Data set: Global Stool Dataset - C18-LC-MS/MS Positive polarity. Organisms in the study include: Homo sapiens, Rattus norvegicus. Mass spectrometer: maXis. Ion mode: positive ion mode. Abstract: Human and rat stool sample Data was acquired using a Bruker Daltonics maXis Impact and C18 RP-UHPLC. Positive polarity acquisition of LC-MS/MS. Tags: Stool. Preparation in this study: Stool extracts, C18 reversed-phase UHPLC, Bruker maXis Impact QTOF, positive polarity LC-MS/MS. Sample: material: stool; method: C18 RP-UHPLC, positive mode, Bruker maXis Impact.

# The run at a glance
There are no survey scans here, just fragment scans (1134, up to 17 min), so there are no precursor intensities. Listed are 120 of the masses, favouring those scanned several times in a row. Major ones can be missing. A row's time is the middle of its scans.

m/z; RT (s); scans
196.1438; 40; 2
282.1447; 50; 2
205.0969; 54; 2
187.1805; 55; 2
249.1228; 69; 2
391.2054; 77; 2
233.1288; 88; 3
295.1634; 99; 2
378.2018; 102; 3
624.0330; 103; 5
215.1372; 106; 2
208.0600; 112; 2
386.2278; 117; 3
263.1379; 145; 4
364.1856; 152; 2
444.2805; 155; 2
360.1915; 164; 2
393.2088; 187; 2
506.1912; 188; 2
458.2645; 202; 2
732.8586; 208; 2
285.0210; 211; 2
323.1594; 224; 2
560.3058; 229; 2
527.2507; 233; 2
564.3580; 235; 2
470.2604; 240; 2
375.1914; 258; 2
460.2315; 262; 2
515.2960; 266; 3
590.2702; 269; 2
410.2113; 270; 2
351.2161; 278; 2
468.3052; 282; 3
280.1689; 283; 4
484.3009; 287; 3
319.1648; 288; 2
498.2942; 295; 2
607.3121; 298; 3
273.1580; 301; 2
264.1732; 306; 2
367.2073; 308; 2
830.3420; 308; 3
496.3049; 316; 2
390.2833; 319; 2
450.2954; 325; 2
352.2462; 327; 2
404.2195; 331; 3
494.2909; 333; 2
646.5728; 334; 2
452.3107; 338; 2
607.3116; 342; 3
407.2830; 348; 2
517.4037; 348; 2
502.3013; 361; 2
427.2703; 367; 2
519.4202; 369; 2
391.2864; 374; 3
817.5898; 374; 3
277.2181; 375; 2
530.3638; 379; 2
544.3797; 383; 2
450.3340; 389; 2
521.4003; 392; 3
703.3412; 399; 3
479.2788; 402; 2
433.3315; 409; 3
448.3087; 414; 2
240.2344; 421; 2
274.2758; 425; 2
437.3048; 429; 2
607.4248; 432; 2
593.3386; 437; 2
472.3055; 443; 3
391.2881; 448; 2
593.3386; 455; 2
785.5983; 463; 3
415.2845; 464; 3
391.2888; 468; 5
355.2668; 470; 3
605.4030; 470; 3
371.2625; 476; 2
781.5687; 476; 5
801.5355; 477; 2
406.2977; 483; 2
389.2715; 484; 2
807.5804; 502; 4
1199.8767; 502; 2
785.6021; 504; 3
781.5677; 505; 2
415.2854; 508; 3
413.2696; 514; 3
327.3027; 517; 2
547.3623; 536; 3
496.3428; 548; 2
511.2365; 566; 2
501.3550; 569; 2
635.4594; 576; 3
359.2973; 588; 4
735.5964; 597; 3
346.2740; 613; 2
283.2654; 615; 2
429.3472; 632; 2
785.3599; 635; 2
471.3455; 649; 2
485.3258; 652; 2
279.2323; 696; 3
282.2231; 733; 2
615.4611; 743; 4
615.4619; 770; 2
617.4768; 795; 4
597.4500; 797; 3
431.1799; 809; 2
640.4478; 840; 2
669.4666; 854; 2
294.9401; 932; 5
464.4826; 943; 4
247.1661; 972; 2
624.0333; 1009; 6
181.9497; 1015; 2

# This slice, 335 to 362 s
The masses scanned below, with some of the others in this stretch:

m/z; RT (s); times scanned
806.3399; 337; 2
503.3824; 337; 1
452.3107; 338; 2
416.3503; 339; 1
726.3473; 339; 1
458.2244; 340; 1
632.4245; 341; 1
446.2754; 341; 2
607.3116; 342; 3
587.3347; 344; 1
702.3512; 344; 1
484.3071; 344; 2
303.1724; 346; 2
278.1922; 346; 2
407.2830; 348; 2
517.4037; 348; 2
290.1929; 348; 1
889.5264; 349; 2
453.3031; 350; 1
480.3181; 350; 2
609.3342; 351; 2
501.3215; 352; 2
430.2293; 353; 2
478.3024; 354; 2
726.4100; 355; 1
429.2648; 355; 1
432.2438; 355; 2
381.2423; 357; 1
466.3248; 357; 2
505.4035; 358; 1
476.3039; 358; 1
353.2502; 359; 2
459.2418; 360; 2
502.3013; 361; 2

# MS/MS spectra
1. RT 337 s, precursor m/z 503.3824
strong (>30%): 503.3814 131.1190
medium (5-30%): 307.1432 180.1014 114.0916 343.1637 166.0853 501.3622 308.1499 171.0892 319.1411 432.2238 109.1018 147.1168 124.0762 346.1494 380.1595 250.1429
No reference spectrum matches. Formula: undetermined. Fragments with one fitting formula: 147.1168 C11H15+, 131.1190 C6H15N2O+, 109.1018 C8H13+.

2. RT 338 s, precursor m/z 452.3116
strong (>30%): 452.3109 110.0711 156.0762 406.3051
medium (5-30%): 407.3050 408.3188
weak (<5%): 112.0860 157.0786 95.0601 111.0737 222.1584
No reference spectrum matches. Formula: undetermined. Losses from the precursor: CH2O2 to 406.3051. Fragments with one fitting formula: 110.0711 C5H8N3+, 95.0601 C5H7N2+. Often a marker: 110.0711 (histidine immonium); isomers are possible.

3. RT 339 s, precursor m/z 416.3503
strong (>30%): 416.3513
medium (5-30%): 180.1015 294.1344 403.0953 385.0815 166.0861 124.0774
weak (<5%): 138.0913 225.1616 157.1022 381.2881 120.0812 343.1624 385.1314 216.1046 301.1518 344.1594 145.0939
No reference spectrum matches. Formula: undetermined. Fragments with one fitting formula: 157.1022 C12H13+, 120.0812 C8H10N+. Often a marker: 120.0812 (phenylalanine immonium); isomers are possible.

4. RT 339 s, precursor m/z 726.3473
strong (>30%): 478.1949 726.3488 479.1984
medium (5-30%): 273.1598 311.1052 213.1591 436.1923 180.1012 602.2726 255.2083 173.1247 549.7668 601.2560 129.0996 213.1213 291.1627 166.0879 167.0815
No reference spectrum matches. Formula: undetermined.

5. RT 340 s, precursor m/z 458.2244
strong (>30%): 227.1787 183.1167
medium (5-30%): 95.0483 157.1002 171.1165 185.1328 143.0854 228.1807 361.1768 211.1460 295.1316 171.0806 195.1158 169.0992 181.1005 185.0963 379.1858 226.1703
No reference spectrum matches. Formula: undetermined. Fragments with one fitting formula: 143.0854 C11H11+.

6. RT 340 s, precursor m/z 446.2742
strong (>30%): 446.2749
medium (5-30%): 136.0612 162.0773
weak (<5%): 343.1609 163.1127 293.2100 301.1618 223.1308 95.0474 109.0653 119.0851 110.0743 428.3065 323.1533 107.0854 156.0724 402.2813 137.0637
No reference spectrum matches. Formula: undetermined. Fragments with one fitting formula: 163.1127 C11H15O+, 109.0653 C7H9O+, 107.0854 C8H11+.

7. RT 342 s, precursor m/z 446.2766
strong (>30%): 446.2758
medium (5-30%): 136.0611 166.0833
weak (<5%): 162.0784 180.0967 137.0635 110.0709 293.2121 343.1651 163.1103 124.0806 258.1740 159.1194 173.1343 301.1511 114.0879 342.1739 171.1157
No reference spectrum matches. Formula: undetermined. Fragments with one fitting formula: 110.0709 C5H8N3+.

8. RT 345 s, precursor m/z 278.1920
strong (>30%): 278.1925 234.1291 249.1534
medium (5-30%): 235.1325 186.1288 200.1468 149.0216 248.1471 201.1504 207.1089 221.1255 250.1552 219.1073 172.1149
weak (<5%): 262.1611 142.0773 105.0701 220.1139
Ion formula C20H24N+; adduct and structure open. (p = 0.95). Class: Dibenzocycloheptenes. This scan alone may not settle the call.
Peaks: 105.0701 C8H9+; 186.1288 C13H16N+; 220.1139 C16H14N+; 234.1291 C17H16N+; 249.1534 C18H19N+•; 262.1611 C19H20N+; 278.1925 C20H24N+ precursor

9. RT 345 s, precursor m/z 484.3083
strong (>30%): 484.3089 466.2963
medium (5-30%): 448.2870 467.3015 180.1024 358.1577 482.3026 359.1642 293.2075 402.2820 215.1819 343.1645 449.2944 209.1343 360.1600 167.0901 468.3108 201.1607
Tentative composition C29H42NO5+. (p = 0.78).
Peaks: 180.1024 C10H14NO2+; 209.1343 C16H17+; 402.2820 C28H36NO+; 448.2870 C29H38NO3+; 449.2944 C29H39NO3+•; 466.2963 C29H40NO4+

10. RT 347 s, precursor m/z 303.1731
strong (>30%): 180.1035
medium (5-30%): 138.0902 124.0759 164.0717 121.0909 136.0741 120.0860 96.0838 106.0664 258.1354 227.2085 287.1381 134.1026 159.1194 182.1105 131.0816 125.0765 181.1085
C17H23N2O3+; most likely C17H22N2O3 as [M+H]+. No structure assigned. This scan alone may not settle the call. (p = 0.72).
Peaks: 106.0664 C7H8N+; 124.0759 C7H10NO+; 131.0816 C5H11N2O2+; 164.0717 C9H10NO2+; 180.1035 C10H14NO2+

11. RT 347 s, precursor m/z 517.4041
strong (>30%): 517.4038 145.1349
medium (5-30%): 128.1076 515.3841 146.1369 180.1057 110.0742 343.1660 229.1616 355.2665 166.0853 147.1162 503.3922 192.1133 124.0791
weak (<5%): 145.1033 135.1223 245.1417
Tentative composition C31H53N2O4+. (p = 0.64). Class: Steroids and steroid derivatives.
Possible structures (probability): CC(=O)NCCCCCNC(=O)CCC(C)C1CCC2C3C(O)C(O)C4CC(O)CCC4(C)C3CCC12C as [M+H-H2O]+ (in silico) 4%; CC(=O)NCCCCCNC(=O)CCC(C)C1CCC2C3C(O)CC4CC(=O)CCC4(C)C3CCC12C as [M+H]+ (in silico) 3%; CC(=O)NCCCCCNC(=O)CCC(C)C1CCC2C3CCC4CC(O)CCC4(C)C3CC(=O)C12C as [M+H]+ (in silico) 3%; not listed 90%
Peaks: 128.1076 C7H14NO+; 145.1349 C7H17N2O+; 355.2665 C24H35O2+; 517.4038 C31H53N2O4+ precursor

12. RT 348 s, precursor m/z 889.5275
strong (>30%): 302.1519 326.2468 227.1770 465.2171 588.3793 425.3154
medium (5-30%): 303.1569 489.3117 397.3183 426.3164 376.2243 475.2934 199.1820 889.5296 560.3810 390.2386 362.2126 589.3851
[M+H]+ of C47H68N8O9; a weak lead is CC(C)CC(N)C(=O)NC(CC(C)C)C(=O)NC(C(=O)NC(C(=O)NC(Cc1ccc(O)cc1)C(=O)N1CCCC1C(=O)NC(Cc1c[nH]c2ccccc12)C(=O)O)C(C)C)C(C)C or something close to it. (p = 0.67). Class: Polypeptides.
Peaks: 199.1820 C11H23N2O+; 227.1770 C12H23N2O2+; 302.1519 C16H20N3O3+; 362.2126 C24H28NO2+; 397.3183 C21H41N4O3+; 889.5296 C47H69N8O9+ precursor

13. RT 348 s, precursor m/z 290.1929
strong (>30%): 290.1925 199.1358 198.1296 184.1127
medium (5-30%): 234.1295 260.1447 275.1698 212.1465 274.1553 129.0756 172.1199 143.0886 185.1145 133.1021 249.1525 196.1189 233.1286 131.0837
Tentative composition C21H24N+.

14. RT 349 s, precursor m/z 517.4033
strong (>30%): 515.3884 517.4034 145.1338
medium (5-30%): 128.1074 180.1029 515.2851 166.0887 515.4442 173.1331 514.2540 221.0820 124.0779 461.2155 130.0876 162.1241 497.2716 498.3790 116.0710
Tentative composition C31H53N2O4+.

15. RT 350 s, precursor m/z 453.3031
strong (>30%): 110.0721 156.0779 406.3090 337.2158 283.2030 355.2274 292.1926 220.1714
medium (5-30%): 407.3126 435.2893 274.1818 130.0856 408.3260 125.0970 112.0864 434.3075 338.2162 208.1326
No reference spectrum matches. Formula: undetermined. Fragments with one fitting formula: 125.0970 C8H13O+.

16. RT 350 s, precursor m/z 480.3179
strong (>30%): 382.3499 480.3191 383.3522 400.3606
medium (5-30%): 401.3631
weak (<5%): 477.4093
C27H46NO4S+; most likely C27H45NO4S as [M+H]+. No structure assigned. (p = 0.76). Class: Steroids and steroid derivatives.
Peaks: 382.3499 C27H44N+; 400.3606 C27H46NO+; 480.3191 C27H46NO4S+ precursor

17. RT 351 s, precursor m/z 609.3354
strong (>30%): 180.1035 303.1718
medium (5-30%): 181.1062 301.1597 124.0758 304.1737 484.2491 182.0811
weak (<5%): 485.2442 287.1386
C33H45N4O7+; most likely C33H44N4O7 as [M+H]+. No structure assigned. (p = 0.83). Class: Tetrapyrroles and derivatives.
Peaks: 124.0758 C7H10NO+; 180.1035 C10H14NO2+; 182.0811 C9H12NO3+; 287.1386 C16H19N2O3+; 301.1597 C22H21O+; 303.1718 C17H23N2O3+; 484.2491 C31H34NO4+; 485.2442 C30H33N2O4+

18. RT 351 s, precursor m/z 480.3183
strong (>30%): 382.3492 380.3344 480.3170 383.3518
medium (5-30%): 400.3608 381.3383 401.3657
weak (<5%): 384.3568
C27H46NO4S+; most likely C27H45NO4S as [M+H]+. No structure assigned. (p = 0.73). Class: Steroids and steroid derivatives.
Peaks: 382.3492 C27H44N+; 400.3608 C27H46NO+

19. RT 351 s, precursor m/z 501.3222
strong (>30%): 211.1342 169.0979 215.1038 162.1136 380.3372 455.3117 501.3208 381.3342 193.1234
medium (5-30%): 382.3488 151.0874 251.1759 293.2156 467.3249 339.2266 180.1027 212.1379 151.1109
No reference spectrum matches. Formula: undetermined. Fragments with one fitting formula: 162.1136 C7H16NO3+, 151.0874 C8H11N2O+.

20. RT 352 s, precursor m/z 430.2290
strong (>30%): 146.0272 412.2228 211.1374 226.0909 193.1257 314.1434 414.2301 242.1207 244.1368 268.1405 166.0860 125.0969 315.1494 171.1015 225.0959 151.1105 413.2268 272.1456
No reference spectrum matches. Formula: undetermined. Fragments with one fitting formula: 125.0969 C8H13O+.

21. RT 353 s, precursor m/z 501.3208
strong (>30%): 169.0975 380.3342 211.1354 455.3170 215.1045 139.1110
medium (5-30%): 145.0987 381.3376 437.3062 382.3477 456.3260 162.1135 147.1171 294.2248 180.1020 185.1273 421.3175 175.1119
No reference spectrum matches. Formula: undetermined. Fragments with one fitting formula: 162.1135 C7H16NO3+, 147.1171 C11H15+.

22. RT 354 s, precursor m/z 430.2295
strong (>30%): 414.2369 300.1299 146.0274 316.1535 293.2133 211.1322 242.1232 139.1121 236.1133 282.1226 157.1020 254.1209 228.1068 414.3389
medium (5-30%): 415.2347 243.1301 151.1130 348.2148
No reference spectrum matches. Formula: undetermined. Fragments with one fitting formula: 157.1020 C12H13+, 151.1130 C10H15O+.

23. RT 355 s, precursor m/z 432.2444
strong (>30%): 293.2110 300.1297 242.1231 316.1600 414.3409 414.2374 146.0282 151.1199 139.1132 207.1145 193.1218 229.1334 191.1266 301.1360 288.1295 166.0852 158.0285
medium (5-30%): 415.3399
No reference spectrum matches. Formula: undetermined. Fragments with one fitting formula: 139.1132 C9H15O+.

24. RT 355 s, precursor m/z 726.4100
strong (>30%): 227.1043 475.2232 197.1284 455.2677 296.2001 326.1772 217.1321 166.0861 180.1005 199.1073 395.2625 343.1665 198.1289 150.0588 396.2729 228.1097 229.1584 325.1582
Best formula C40H49F2N9O2 as [M+H]+; not identified further.
Peaks: 227.1043 C11H11N6+; 326.1772 C18H21FN5+; 343.1665 C20H19N6+

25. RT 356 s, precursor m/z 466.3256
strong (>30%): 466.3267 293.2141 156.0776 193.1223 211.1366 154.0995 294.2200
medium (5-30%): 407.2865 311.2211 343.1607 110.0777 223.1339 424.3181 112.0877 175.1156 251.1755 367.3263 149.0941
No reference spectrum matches. Formula: undetermined.

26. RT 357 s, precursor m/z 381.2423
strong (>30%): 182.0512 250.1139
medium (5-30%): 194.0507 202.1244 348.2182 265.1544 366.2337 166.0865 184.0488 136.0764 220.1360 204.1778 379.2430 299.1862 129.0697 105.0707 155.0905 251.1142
Tentative composition C23H34NaO3+. Some main peaks are unassigned, so the spectrum may be mixed.

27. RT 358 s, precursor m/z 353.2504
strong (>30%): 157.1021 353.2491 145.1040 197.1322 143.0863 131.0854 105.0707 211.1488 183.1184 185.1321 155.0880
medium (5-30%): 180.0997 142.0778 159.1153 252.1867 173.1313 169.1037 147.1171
C24H33O2+; most likely C24H36O4 as [M+H-2H2O]+. No structure assigned.

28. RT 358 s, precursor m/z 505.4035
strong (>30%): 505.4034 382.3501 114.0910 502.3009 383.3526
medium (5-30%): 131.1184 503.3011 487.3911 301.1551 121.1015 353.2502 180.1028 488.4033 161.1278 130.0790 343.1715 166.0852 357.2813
Tentative composition C30H53N2O4+. (p = 0.80).
Possible structures for C30H52N2O4 [M+H]+ (probability): CC(CCC(=O)NCCCCCC(N)=O)C1CCC2C3C(O)CC4CC(O)CCC4(C)C3CCC12C 16%; CC(CCC(=O)N1CCN(CCO)CC1)C1CCC2C3CCC4CC(O)CCC4(C)C3CC(O)C12C 10%; CC(=O)NCCCCNC(=O)CCC(C)C1CCC2C3CC(O)C4CC(O)CCC4(C)C3CCC12C (in silico) 5%; CC(=O)NCCCCNC(=O)CCC(C)C1CCC2C3CCC4CC(O)CCC4(C)C3CC(O)C12C (in silico) 5%; CC(CCC(=O)NCCN1CCOCC1)C1CCC2C3CCC4CC(O)CCC4(C)C3CC(O)C12C 4%; not listed 60%
Peaks: 114.0910 C6H12NO+; 121.1015 C9H13+; 130.0790 C10H10+•; 131.1184 C6H15N2O+; 180.1028 C10H14NO2+; 357.2813 C24H37O2+; 382.3501 C27H44N+; 383.3526 C24H47O3+; 487.3911 C30H51N2O3+; 505.4034 C30H53N2O4+ precursor

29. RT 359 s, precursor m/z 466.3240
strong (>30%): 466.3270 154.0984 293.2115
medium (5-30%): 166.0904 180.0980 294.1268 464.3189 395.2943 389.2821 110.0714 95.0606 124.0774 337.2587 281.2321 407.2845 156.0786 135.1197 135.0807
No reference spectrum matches. Formula: undetermined. Fragments with one fitting formula: 110.0714 C5H8N3+, 95.0606 C5H7N2+. Often a marker: 110.0714 (histidine immonium); isomers are possible.

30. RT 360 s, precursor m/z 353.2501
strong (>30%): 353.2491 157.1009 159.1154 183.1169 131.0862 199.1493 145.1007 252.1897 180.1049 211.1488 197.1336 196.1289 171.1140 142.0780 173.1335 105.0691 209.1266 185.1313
Ion formula C24H33O2+; adduct and structure open. (p = 0.96).
Peaks: 131.0862 C10H11+; 142.0780 C11H10+•; 157.1009 C12H13+; 173.1335 C13H17+; 183.1169 C14H15+; 197.1336 C15H17+; 199.1493 C15H19+; 211.1488 C16H19+; 252.1897 C19H24+•; 353.2491 C24H33O2+ precursor

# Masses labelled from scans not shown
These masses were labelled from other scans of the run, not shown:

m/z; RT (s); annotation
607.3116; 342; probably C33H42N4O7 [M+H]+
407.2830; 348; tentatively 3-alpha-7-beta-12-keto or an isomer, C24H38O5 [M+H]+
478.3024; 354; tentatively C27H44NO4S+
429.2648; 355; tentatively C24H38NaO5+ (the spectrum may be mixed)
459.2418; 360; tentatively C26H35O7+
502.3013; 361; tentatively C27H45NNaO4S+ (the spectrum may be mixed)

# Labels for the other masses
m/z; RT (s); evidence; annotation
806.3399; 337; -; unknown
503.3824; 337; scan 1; unknown
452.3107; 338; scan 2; unknown
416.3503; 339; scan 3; unknown
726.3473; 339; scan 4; unknown
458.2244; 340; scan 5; unknown
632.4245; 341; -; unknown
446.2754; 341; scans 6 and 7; unknown
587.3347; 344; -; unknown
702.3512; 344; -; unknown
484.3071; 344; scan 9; tentatively C29H42NO5+
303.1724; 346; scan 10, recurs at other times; probably C17H22N2O3 [M+H]+ (perhaps background, or a peak's tail)
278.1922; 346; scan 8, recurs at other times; probably C20H24N+ (perhaps background, or a peak's tail)
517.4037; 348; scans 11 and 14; tentatively C31H53N2O4+
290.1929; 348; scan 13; tentatively C21H24N+
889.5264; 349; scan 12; tentatively CC(C)CC(N)C(=O)NC(CC(C)C)C(=O)NC(C(=O)NC(C(=O)NC(Cc1ccc(O)cc1)C(=O)N1CCCC1C(=O)NC(Cc1c[nH]c2ccccc12)C(=O)O)C(C)C)C(C)C or an isomer, C47H68N8O9 [M+H]+
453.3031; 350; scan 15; unknown
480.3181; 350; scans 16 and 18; probably C27H45NO4S [M+H]+
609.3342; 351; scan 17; probably C33H44N4O7 [M+H]+
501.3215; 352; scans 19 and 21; unknown
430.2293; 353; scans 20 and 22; unknown
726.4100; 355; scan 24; probably C40H49F2N9O2 [M+H]+
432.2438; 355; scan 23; unknown
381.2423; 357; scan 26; tentatively C23H34NaO3+ (the spectrum may be mixed)
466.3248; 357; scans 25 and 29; unknown
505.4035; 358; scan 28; tentatively C30H53N2O4+
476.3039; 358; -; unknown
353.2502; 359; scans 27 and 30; probably C24H36O4 [M+H-2H2O]+